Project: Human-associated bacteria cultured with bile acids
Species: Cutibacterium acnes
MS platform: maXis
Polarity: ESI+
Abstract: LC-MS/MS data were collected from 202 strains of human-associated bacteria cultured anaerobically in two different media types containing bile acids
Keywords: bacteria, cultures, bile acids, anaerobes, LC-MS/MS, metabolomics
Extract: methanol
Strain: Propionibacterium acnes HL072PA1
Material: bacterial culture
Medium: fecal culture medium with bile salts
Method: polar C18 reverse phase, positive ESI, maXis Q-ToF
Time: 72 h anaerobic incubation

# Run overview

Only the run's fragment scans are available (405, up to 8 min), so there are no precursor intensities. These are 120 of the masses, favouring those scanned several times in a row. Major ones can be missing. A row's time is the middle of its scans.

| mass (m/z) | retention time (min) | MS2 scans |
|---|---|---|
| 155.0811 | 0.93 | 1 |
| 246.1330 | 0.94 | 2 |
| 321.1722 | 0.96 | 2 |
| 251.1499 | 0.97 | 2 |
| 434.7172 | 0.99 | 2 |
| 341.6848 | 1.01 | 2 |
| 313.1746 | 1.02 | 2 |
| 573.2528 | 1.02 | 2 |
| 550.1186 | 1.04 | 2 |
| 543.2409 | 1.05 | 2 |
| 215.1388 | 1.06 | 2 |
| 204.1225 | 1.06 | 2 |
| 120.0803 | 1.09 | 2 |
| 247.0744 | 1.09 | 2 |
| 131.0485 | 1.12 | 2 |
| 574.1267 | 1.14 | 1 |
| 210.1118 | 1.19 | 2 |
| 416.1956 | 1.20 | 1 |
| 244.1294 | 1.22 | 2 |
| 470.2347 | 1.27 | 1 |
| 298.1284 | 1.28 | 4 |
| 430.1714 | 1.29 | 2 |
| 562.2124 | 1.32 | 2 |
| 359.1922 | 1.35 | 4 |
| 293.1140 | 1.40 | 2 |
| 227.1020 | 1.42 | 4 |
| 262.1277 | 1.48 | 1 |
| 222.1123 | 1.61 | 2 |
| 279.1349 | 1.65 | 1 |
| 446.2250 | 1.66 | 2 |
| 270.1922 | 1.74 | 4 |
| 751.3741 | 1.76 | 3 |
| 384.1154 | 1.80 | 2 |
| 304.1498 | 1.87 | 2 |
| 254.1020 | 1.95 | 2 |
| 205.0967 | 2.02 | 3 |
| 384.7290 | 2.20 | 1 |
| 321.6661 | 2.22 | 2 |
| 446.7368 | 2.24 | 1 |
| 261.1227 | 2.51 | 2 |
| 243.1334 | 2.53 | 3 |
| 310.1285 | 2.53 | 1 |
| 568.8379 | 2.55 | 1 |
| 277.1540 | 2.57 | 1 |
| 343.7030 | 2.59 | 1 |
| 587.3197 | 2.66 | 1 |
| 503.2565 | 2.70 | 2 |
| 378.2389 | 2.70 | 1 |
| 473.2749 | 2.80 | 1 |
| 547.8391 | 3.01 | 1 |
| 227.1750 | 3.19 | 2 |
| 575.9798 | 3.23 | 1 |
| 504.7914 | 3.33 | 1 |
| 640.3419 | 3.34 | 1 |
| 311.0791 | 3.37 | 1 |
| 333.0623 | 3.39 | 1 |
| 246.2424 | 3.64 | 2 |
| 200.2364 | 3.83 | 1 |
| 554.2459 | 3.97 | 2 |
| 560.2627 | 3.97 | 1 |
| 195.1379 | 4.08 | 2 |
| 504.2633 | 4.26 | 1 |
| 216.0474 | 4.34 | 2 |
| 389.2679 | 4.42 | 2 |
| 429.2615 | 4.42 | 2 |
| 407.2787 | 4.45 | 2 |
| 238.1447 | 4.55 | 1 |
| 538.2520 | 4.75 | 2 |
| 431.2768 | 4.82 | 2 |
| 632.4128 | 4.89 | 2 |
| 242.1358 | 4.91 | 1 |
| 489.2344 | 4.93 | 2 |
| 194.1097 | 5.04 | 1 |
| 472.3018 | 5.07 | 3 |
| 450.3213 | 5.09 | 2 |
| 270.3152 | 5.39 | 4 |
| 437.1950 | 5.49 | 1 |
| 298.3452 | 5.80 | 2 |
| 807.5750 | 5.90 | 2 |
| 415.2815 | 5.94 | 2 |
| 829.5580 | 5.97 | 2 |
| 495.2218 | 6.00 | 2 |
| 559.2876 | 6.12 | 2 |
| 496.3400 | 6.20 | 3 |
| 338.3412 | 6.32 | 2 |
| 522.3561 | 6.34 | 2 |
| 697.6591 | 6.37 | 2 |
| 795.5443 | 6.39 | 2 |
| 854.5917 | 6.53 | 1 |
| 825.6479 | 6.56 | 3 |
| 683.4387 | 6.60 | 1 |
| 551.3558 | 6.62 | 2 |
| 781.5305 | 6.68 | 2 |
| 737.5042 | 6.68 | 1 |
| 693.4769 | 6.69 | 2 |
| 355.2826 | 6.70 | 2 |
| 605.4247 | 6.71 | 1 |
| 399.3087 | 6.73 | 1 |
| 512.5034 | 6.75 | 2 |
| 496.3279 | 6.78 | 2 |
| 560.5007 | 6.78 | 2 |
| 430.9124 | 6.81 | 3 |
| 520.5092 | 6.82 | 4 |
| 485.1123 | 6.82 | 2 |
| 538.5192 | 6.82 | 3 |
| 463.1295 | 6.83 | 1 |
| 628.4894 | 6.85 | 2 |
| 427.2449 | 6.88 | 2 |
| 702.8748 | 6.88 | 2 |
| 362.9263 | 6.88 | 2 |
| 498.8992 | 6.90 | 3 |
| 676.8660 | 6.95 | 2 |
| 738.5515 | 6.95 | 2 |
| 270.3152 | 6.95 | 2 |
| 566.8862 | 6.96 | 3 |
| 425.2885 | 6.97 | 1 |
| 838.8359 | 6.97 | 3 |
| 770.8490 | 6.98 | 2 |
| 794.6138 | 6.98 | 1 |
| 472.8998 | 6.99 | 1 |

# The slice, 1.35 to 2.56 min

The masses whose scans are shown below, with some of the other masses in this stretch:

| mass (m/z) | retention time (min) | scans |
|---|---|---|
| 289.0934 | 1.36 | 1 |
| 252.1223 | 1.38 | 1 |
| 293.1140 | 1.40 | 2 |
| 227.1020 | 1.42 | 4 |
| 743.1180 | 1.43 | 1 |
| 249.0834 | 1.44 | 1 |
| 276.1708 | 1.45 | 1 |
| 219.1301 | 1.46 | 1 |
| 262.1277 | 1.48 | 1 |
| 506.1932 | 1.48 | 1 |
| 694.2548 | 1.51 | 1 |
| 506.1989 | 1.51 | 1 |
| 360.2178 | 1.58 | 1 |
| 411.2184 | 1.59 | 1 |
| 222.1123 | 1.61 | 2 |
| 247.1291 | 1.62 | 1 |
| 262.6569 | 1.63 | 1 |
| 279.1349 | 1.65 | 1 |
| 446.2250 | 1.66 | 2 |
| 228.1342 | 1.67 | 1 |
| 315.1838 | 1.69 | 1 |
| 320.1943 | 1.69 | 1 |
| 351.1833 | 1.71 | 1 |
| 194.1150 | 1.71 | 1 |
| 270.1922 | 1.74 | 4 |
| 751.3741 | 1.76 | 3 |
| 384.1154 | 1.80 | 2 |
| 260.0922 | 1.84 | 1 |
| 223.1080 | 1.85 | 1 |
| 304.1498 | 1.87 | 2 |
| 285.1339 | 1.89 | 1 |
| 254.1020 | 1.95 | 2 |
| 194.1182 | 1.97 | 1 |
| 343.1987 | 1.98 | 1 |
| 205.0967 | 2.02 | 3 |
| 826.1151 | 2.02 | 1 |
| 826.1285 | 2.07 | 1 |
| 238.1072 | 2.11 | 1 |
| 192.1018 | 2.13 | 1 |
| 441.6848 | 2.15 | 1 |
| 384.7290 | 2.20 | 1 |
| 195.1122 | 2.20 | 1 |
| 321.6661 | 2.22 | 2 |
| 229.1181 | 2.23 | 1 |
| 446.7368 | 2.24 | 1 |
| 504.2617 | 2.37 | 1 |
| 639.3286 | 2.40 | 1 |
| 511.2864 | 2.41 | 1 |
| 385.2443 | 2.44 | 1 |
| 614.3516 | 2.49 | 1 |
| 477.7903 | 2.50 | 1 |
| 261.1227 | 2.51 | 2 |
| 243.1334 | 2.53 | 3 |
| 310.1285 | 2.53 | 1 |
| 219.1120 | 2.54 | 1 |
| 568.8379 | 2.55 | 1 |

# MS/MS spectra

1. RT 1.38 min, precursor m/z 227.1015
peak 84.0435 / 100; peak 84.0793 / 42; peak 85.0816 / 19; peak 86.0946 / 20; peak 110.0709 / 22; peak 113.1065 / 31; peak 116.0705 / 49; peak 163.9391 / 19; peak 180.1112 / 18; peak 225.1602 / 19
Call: The ion is C10H15N2O4+. This scan alone may not settle the call.

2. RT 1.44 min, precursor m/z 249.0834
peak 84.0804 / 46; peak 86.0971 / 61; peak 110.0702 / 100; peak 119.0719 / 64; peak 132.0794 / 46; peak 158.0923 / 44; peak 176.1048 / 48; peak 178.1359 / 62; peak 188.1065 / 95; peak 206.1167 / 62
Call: Tentative composition C10H14N2NaO4+. This scan alone may not settle the call.

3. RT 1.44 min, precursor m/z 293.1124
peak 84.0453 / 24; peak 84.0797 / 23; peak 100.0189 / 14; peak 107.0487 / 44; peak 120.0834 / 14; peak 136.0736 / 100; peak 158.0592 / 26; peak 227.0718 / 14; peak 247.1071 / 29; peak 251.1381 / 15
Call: Tentative composition C14H17N2O5+.

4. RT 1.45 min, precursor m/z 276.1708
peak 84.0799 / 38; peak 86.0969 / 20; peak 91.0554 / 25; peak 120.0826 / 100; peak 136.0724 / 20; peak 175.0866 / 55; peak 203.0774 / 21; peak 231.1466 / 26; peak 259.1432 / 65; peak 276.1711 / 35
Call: Tentative composition C15H22N3O2+. This scan alone may not settle the call.

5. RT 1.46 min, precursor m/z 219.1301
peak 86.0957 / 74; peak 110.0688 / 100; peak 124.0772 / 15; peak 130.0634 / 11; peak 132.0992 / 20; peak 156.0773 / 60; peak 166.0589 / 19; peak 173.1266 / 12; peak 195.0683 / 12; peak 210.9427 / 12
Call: The ion at 110.0688 would be the monomer if this is a proton-bound dimer.

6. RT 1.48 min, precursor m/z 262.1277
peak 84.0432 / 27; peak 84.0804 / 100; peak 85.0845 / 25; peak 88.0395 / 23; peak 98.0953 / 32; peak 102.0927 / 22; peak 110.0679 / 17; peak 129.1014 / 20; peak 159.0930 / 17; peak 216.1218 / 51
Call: Ion C11H20NO6+, likely [M+H]+ of C11H19NO6; structure open. (p = 0.77). Likely class: Carboxylic acids and derivatives.
Candidates for C11H19NO6 [M+H]+, with the chance of each:
- 2-[bis(2-carboxyethyl)amino]pentanoic acid, CCCC(C(=O)O)N(CCC(=O)O)CCC(=O)O (0.10)
- other (0.90)
Assigned peaks:
- 84.0432: C4H6NO+ (C7H14O5 lost)
- 84.0804: C5H10N+ (C6H10O6 lost)
- 88.0395: C3H6NO2+ (C8H14O4 lost)
- 98.0953: C6H12N+ (C5H8O6 lost)
- 216.1218: C10H18NO4+ (CH2O2 lost)

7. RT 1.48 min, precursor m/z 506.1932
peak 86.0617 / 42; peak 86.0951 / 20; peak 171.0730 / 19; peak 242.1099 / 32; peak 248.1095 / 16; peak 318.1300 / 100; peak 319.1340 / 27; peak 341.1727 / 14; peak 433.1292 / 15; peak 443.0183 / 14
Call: No annotation.

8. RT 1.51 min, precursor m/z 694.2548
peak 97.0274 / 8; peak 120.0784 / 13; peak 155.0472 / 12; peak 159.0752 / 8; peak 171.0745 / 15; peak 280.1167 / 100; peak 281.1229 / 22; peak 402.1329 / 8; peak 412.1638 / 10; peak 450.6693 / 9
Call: Tentative composition C29H44NO18+. This scan alone may not settle the call. (p = 0.78).
Assigned peaks:
- 97.0274: C5H5O2+
- 280.1167: C14H18NO5+

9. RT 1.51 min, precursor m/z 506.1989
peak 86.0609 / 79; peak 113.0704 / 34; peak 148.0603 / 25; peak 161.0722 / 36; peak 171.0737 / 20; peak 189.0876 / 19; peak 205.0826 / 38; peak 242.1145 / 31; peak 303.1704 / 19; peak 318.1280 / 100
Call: Low-mass fragments fit 113.0704 C5H9N2O+.

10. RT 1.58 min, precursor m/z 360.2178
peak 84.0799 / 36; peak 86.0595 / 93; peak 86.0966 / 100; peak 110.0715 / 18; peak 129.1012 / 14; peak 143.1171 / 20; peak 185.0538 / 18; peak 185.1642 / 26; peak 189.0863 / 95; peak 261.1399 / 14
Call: Tentative composition C21H30NO4+. This scan alone may not settle the call. (p = 0.71).
Assigned peaks:
- 84.0799: C5H10N+
- 86.0595: C4H8NO+
- 86.0966: C5H12N+

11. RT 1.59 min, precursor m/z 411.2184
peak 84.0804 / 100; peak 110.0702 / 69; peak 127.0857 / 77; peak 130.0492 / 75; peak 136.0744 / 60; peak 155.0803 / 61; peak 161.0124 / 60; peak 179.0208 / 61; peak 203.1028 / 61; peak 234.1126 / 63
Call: Low-mass fragments fit 130.0492 C5H8NO3+, 110.0702 C5H8N3+, 84.0804 C5H10N+.

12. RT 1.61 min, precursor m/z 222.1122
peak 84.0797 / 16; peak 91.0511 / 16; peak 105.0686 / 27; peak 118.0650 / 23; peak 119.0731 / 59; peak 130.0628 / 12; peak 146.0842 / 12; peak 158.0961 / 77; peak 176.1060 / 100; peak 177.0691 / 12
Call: Ion C12H16NO3+, likely [M+H]+ of C12H15NO3; structure open. (p = 0.83).
Assigned peaks:
- 84.0797: C5H10N+ (C7H6O3 lost)
- 105.0686: C8H9+ (C4H7NO3 lost)
- 118.0650: C8H8N+ (C4H8O3 lost)
- 119.0731: C8H9N+•
- 158.0961: C11H12N+ (CH2O2 + H2O lost)
- 176.1060: C11H14NO+ (CH2O2 lost)

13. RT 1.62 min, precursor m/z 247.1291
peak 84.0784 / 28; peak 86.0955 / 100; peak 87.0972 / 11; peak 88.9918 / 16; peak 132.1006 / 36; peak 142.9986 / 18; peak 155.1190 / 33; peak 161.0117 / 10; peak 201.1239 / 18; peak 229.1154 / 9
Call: Ion C10H19N2O5+, likely [M+H]+ of C10H18N2O5; structure open. (p = 0.79). Likely class: Carboxylic acids and derivatives.
Candidates for C10H18N2O5 [M+H]+, with the chance of each:
- Leu-Asp, CC(C)CC(N)C(=O)NC(CC(=O)O)C(=O)O (0.05)
- aspartylleucine, CC(C)CC(NC(=O)C(N)CC(=O)O)C(=O)O (0.04)
- beta-Aspartylleucine, CC(C)CC(NC(=O)CC(N)C(=O)O)C(=O)O (0.04)
- other (0.87)
Assigned peaks:
- 86.0955: C5H12N+ (C5H7NO5 lost)
- 132.1006: C6H14NO2+ (C4H5NO3 lost)

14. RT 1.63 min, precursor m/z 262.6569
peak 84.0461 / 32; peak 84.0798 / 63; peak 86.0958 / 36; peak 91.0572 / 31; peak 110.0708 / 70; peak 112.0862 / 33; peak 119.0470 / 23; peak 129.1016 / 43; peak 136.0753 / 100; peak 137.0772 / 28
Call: No confident match or formula.

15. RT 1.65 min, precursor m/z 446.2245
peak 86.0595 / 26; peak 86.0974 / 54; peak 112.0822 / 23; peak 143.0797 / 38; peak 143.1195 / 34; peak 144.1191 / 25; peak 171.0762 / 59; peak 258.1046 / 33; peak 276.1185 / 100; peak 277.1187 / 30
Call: Ion C18H32N5O8+, likely [M+H]+ of C18H31N5O8; structure open. This scan alone may not settle the call. (p = 0.85).
Assigned peaks:
- 86.0595: C4H8NO+
- 171.0762: C7H11N2O3+
- 258.1046: C5H16N5O7+ (C13H16O lost)
- 276.1185: C10H18N3O6+ (C8H14N2O2 lost)

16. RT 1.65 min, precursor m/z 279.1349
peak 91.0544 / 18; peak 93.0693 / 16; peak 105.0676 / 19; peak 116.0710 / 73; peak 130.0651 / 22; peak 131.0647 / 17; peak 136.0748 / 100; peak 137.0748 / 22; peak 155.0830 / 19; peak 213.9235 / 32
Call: Ion C14H19N2O4+, likely [M+H]+ of C14H18N2O4; structure open. This scan alone may not settle the call. (p = 0.82).
Assigned peaks:
- 91.0544: C7H7+ (C7H12N2O4 lost)
- 93.0693: C7H9+ (C7H10N2O4 lost)
- 116.0710: C5H10NO2+ (C9H9NO2 lost)
- 130.0651: C9H8N+ (C5H11NO4 lost)
- 136.0748: C8H10NO+ (C6H9NO3 lost)

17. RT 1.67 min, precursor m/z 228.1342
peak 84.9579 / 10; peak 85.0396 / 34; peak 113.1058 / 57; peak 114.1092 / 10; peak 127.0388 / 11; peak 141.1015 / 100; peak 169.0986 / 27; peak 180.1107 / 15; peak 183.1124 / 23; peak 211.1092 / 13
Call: Tentative composition C10H18N3O3+. (p = 0.72). Likely class: Carboxylic acids and derivatives.
Candidates for C10H17N3O3 [M+H]+, with the chance of each:
- CC(C)CC1NC(=O)C(CC(N)=O)NC1=O (0.23)
- Cordycedipeptide A, CCC(C)C1NC(=O)C(CC(N)=O)NC1=O (0.07)
- other (0.70)
Assigned peaks:
- 85.0396: C3H5N2O+ (C7H13NO2 lost)
- 127.0388: C6H7O3+ (C4H11N3 lost)
- 141.1015: C7H13N2O+ (C3H5NO2 lost)
- 183.1124: C9H15N2O2+ (CH3NO lost)

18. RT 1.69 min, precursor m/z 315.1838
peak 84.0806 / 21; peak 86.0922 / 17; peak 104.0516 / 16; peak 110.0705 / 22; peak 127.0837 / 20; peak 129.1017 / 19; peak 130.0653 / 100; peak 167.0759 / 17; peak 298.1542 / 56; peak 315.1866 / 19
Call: Low-mass fragments fit 130.0653 C9H8N+, 110.0705 C5H8N3+, 84.0806 C5H10N+.

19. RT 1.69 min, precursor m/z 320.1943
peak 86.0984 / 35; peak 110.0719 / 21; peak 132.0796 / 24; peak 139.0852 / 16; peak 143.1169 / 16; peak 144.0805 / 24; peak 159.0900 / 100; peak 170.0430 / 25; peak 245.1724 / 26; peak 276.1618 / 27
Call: No confident match or formula.

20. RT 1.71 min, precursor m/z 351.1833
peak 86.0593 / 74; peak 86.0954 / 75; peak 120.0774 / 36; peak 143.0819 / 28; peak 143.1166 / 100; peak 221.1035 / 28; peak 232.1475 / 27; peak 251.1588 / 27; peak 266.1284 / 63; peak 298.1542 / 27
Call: Tentative composition C19H28ClN2O2+. This scan alone may not settle the call.

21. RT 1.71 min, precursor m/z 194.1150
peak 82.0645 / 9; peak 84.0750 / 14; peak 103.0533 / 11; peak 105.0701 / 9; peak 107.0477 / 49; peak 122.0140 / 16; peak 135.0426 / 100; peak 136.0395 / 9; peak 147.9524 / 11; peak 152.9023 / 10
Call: Low-mass fragments fit 103.0533 C8H7+, 82.0645 C5H8N+.

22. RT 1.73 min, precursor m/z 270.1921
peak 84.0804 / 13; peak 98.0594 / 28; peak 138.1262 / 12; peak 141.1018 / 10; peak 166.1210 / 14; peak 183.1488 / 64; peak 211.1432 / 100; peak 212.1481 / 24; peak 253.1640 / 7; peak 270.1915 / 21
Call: Tentatively cyclo(L-Leu-Arg), CC(C)CC1NC(=O)C(CCCNC(=N)N)NC1=O or a related isomer (C12H23N5O2, [M+H]+). (p = 0.51). Likely class: Carboxylic acids and derivatives.
Candidates for C12H23N5O2 [M+H]+, with the chance of each:
- cyclo(L-Leu-Arg), CC(C)CC1NC(=O)C(CCCNC(=N)N)NC1=O (0.44)
- CCC(C)C1NC(=O)C(CCCNC(=N)N)NC1=O (in silico) (0.07)
- other (0.49)
Assigned peaks:
- 84.0804: C5H10N+ (C7H14N4O2 lost)
- 98.0594: C5H8NO+ (C7H16N4O lost)
- 141.1018: C7H13N2O+ (C5H11N3O lost)
- 166.1210: C8H14N4+•
- 183.1488: C10H19N2O+ (C2H5N3O lost)
- 211.1432: C11H19N2O2+ (CH5N3 lost)
- 253.1640: C12H21N4O2+ (NH3 lost)
- 270.1915: precursor

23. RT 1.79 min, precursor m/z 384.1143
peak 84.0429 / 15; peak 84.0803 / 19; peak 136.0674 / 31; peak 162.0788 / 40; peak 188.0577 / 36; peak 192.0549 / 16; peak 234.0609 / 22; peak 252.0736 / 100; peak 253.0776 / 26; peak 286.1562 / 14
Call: Likely S-N6-succinyladenosine, O=C(O)CC(Nc1ncnc2c1ncn2C1OC(CO)C(O)C1O)C(=O)O (C14H17N5O8, [M+H]+). (p = 0.81). Likely class: Purine nucleosides.
Candidates for C14H17N5O8 [M+H]+, with the chance of each:
- S-N6-succinyladenosine, O=C(O)CC(Nc1ncnc2c1ncn2C1OC(CO)C(O)C1O)C(=O)O (0.81)
- Nc1nc2c(c(=O)[nH]1)n(CC=CC(=O)O)c(=O)n2C1OC(CO)C(O)C1O (0.04)
- other (0.15)
Assigned peaks:
- 84.0803: C5H10N+
- 162.0788: C9H10N2O+•
- 188.0577: C10H8N2O2+•
- 252.0736: C11H12N2O5+•

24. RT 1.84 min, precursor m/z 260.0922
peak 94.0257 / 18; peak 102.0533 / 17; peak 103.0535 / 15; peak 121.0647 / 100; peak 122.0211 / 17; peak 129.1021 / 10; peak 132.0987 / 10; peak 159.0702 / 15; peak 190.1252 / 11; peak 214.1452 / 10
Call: Tentative composition C14H14NO4+. This scan alone may not settle the call. (p = 0.82).
Assigned peaks:
- 103.0535: C8H7+ (C6H7NO4 lost)
- 121.0647: C8H9O+ (C6H5NO3 lost)

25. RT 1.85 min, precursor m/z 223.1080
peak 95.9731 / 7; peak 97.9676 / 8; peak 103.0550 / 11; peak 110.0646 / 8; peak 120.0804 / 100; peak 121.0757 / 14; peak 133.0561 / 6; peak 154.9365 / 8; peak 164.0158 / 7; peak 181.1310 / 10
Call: Tentative composition C11H15N2O3+. (p = 0.54).
Assigned peaks:
- 120.0804: C8H10N+ (C3H5NO3 lost)
- 121.0757: C7H9N2+ (C4H6O3 lost)

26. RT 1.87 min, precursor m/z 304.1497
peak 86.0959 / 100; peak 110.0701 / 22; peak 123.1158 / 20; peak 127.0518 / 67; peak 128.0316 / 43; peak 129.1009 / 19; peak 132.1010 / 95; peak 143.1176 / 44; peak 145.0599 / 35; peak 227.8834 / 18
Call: Tentative composition C12H22N3O6+. (p = 0.54).
Candidates for C12H21N3O6 [M+H]+, with the chance of each:
- Asp-Gly-Ile, CCC(C)C(NC(=O)CNC(=O)C(N)CC(=O)O)C(=O)O (0.16)
- Asp-Gly-Leu, CC(C)CC(NC(=O)CNC(=O)C(N)CC(=O)O)C(=O)O (0.10)
- Gly-Asp-Ile, CCC(C)C(NC(=O)C(CC(=O)O)NC(=O)CN)C(=O)O (0.06)
- Gly-Asp-Leu, CC(C)CC(NC(=O)C(CC(=O)O)NC(=O)CN)C(=O)O (0.06)
- other (0.62)
Assigned peaks:
- 86.0959: C5H12N+
- 110.0701: C5H8N3+ (C7H14O6 lost)
- 123.1158: C9H15+ (C3H7N3O6 lost)
- 129.1009: C6H13N2O+ (C6H9NO5 lost)
- 132.1010: C6H14NO2+ (C6H8N2O4 lost)
- 143.1176: C7H15N2O+ (C5H7NO5 lost)
- 145.0599: C5H9N2O3+ (C7H13NO3 lost)

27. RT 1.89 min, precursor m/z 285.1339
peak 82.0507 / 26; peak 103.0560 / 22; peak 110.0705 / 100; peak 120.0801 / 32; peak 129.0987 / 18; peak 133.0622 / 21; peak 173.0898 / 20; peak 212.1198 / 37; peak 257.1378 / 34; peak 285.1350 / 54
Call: Tentative composition C15H17N4O2+.

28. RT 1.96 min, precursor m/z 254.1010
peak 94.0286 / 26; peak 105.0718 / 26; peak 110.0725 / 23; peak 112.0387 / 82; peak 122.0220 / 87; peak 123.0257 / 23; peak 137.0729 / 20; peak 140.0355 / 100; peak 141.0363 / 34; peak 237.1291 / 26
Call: Tentative composition C12H16NO5+. This scan alone may not settle the call.

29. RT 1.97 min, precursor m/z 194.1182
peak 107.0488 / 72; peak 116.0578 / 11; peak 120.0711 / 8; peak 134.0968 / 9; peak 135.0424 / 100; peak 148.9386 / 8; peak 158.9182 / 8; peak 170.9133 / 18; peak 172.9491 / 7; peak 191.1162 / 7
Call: The ion is C11H16NO2+. This scan alone may not settle the call. Much of the strong signal is not assigned to this ion.

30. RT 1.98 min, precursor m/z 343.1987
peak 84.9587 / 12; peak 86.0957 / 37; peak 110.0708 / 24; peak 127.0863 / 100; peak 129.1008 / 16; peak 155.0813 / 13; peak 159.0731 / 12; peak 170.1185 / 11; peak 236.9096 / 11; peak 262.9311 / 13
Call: Tentative composition C15H27N4O5+. This scan alone may not settle the call. (p = 0.75).
Assigned peaks:
- 86.0957: C5H12N+
- 110.0708: C5H8N3+
- 127.0863: C6H11N2O+
- 155.0813: C7H11N2O2+ (C8H16N2O3 lost)

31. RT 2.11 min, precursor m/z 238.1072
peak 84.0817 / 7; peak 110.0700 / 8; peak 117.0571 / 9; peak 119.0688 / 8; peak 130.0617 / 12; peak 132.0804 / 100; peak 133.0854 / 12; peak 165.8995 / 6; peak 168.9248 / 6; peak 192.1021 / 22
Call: Ion C12H16NO4+, likely [M+H]+ of C12H15NO4; structure open. (p = 0.80). Likely class: Carboxylic acids and derivatives.
Assigned peaks:
- 132.0804: C9H10N+ (C3H6O4 lost)
- 192.1021: C11H14NO2+ (CH2O2 lost)

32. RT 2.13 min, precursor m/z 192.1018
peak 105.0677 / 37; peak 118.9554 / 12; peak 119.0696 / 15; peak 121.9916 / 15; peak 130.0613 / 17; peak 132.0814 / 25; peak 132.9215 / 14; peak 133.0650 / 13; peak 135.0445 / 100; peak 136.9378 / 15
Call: The ion is C11H14NO2+. Much of the strong signal is not assigned to this ion.

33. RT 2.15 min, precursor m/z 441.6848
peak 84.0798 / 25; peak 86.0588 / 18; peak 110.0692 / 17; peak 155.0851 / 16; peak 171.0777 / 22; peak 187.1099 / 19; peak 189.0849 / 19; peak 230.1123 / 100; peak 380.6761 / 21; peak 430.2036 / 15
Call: Low-mass fragments fit 155.0851 C12H11+, 84.0798 C5H10N+.

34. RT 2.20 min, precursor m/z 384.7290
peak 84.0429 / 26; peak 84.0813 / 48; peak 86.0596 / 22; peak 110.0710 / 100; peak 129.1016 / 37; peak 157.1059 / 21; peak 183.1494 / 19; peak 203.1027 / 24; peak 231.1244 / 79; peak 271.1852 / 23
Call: Low-mass fragments fit 110.0710 C5H8N3+, 86.0596 C4H8NO+.

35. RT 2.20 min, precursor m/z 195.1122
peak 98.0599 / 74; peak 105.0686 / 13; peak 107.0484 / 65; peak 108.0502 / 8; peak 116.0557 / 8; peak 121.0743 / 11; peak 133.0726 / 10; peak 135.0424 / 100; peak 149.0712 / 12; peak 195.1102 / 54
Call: The ion at 98.0599 would be the monomer if this is a proton-bound dimer. Losses from the precursor: C2H6O to 149.0712. Low-mass fragments fit 98.0599 C5H8NO+.

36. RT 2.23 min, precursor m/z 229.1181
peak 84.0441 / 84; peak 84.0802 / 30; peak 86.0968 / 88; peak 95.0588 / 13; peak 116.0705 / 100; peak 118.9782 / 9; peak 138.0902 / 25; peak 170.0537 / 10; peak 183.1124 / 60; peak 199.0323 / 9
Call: Ion C10H17N2O4+, likely [M+H]+ of C10H16N2O4; structure open. (p = 0.74). Likely class: Carboxylic acids and derivatives.
Assigned peaks:
- 84.0441: C4H6NO+ (C6H11NO3 lost)
- 84.0802: C5H10N+ (C5H7NO4 lost)
- 86.0968: C5H12N+ (C5H5NO4 lost)
- 116.0705: C5H10NO2+ (C5H7NO2 lost)
- 138.0902: C8H12NO+ (C2H5NO3 lost)
- 183.1124: C9H15N2O2+ (CH2O2 lost)

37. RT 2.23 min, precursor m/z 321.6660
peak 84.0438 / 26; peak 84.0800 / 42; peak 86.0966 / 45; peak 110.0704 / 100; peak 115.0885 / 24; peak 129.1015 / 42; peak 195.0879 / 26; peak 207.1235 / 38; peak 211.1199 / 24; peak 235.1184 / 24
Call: Low-mass fragments fit 110.0704 C5H8N3+, 86.0966 C5H12N+, 84.0800 C5H10N+, 84.0438 C4H6NO+.

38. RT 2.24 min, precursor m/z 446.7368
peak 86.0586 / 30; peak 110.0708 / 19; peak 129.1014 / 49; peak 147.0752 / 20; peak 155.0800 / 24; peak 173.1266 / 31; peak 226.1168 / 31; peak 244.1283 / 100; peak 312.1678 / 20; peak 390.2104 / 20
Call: Low-mass fragments fit 147.0752 C5H11N2O3+, 110.0708 C5H8N3+.

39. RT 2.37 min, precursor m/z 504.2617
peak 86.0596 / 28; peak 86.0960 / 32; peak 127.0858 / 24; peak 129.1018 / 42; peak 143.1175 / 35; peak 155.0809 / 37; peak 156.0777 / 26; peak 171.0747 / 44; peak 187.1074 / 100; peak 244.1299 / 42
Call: Low-mass fragments fit 155.0809 C7H11N2O2+, 143.1175 C7H15N2O+, 129.1018 C6H13N2O+, 86.0960 C5H12N+, 86.0596 C4H8NO+.

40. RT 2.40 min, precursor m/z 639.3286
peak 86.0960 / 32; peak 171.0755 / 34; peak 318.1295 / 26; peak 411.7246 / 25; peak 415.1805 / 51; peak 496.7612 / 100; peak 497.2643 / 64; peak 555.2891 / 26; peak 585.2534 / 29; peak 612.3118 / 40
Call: Low-mass fragments fit 171.0755 C7H11N2O3+, 86.0960 C5H12N+.

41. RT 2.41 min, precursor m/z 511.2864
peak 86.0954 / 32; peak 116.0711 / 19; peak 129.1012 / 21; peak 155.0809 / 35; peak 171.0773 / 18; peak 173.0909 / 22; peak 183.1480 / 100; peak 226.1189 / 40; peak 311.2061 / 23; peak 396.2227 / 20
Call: Tentative composition C23H39N6O7+. (p = 0.55).
Assigned peaks:
- 86.0954: C5H12N+
- 116.0711: C5H10NO2+
- 129.1012: C6H13N2O+
- 155.0809: C7H11N2O2+
- 173.0909: C7H13N2O3+
- 183.1480: C10H19N2O+
- 226.1189: C10H16N3O3+
- 396.2227: C18H30N5O5+ (C5H9NO2 lost)

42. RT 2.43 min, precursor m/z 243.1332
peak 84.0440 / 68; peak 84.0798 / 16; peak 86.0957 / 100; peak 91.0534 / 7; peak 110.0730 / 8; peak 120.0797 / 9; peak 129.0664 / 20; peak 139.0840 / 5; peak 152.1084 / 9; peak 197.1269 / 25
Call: Ion C11H19N2O4+, likely [M+H]+ of C11H18N2O4; structure open. (p = 0.81). Likely class: Carboxylic acids and derivatives.
Candidates, with the chance of each:
- Pyroglutamylleucine, CC(C)CC(NC(=O)C1CCC(=O)N1)C(=O)O as [M+H]+ (0.10)
- gamma-Glu-Ile, CCC(C)C(NC(=O)CCC(N)C(=O)O)C(=O)O as [M+H-H2O]+ (0.04)
- PyroglutamylIsoleucine, CCC(C)C(NC(=O)C1CCC(=O)N1)C(=O)O as [M+H]+ (0.04)
- other (0.82)
Assigned peaks:
- 84.0440: C4H6NO+ (C7H13NO3 lost)
- 84.0798: C5H10N+ (C6H9NO4 lost)
- 86.0957: C5H12N+ (C6H7NO4 lost)
- 91.0534: C7H7+ (C4H12N2O4 lost)
- 120.0797: C8H10N+ (C3H9NO4 lost)
- 129.0664: C5H9N2O2+ (C6H10O2 lost)
- 197.1269: C10H17N2O2+ (CH2O2 lost)

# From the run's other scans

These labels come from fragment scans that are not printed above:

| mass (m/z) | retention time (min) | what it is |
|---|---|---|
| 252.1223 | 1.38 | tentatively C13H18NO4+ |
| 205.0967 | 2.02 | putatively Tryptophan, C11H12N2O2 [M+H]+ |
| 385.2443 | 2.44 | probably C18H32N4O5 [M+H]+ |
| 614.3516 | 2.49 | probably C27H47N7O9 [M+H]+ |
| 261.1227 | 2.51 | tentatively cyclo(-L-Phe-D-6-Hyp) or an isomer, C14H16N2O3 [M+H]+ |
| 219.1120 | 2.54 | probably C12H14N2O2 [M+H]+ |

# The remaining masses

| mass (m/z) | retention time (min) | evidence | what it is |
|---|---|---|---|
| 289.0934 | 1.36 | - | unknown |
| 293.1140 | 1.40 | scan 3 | tentatively C14H17N2O5+ |
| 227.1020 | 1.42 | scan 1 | probably C10H15N2O4+ |
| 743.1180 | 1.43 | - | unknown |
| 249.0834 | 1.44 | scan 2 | tentatively C10H14N2NaO4+ |
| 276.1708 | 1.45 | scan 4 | tentatively C15H22N3O2+ |
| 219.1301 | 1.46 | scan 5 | unknown |
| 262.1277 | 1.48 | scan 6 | probably C11H19NO6 [M+H]+ |
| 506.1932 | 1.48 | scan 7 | unknown |
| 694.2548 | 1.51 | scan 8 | tentatively C29H44NO18+ |
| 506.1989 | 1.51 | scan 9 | unknown |
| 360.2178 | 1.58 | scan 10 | tentatively C21H30NO4+ |
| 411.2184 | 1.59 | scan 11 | unknown |
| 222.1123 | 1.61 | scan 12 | probably C12H15NO3 [M+H]+ |
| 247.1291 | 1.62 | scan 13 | probably C10H18N2O5 [M+H]+ |
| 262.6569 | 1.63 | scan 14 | unknown |
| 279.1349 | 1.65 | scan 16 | probably C14H18N2O4 [M+H]+ |
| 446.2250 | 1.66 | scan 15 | probably C18H31N5O8 [M+H]+ |
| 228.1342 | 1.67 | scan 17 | tentatively C10H18N3O3+ |
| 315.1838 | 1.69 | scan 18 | unknown |
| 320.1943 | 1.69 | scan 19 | unknown |
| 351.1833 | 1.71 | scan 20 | tentatively C19H28ClN2O2+ |
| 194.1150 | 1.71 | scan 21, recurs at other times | unknown (perhaps background, or a peak's tail) |
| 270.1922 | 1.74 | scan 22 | tentatively cyclo(L-Leu-Arg) or an isomer, C12H23N5O2 [M+H]+ |
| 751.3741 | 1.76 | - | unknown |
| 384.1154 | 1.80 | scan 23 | likely S-N6-succinyladenosine, C14H17N5O8 [M+H]+ |
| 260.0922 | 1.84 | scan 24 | tentatively C14H14NO4+ |
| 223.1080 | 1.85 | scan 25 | tentatively C11H15N2O3+ |
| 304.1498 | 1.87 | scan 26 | tentatively C12H22N3O6+ |
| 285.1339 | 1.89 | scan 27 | tentatively C15H17N4O2+ |
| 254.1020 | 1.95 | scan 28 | tentatively C12H16NO5+ |
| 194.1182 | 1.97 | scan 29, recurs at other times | probably C11H16NO2+ (the spectrum may be mixed) (perhaps background, or a peak's tail) |
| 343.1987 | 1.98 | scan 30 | tentatively C15H27N4O5+ |
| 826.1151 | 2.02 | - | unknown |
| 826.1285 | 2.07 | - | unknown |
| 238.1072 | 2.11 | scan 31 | probably C12H15NO4 [M+H]+ |
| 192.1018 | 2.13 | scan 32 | probably C11H14NO2+ (the spectrum may be mixed) |
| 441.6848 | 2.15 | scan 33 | unknown |
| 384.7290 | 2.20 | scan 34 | unknown |
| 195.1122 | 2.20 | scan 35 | unknown |
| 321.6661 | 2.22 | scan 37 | unknown |
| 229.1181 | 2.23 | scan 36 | probably C10H16N2O4 [M+H]+ |
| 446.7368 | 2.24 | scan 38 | unknown |
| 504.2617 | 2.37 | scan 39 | unknown |
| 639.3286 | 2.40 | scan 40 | unknown |
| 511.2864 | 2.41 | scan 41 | tentatively C23H39N6O7+ |
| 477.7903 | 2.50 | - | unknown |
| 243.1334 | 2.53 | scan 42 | probably C11H18N2O4 [M+H]+ |
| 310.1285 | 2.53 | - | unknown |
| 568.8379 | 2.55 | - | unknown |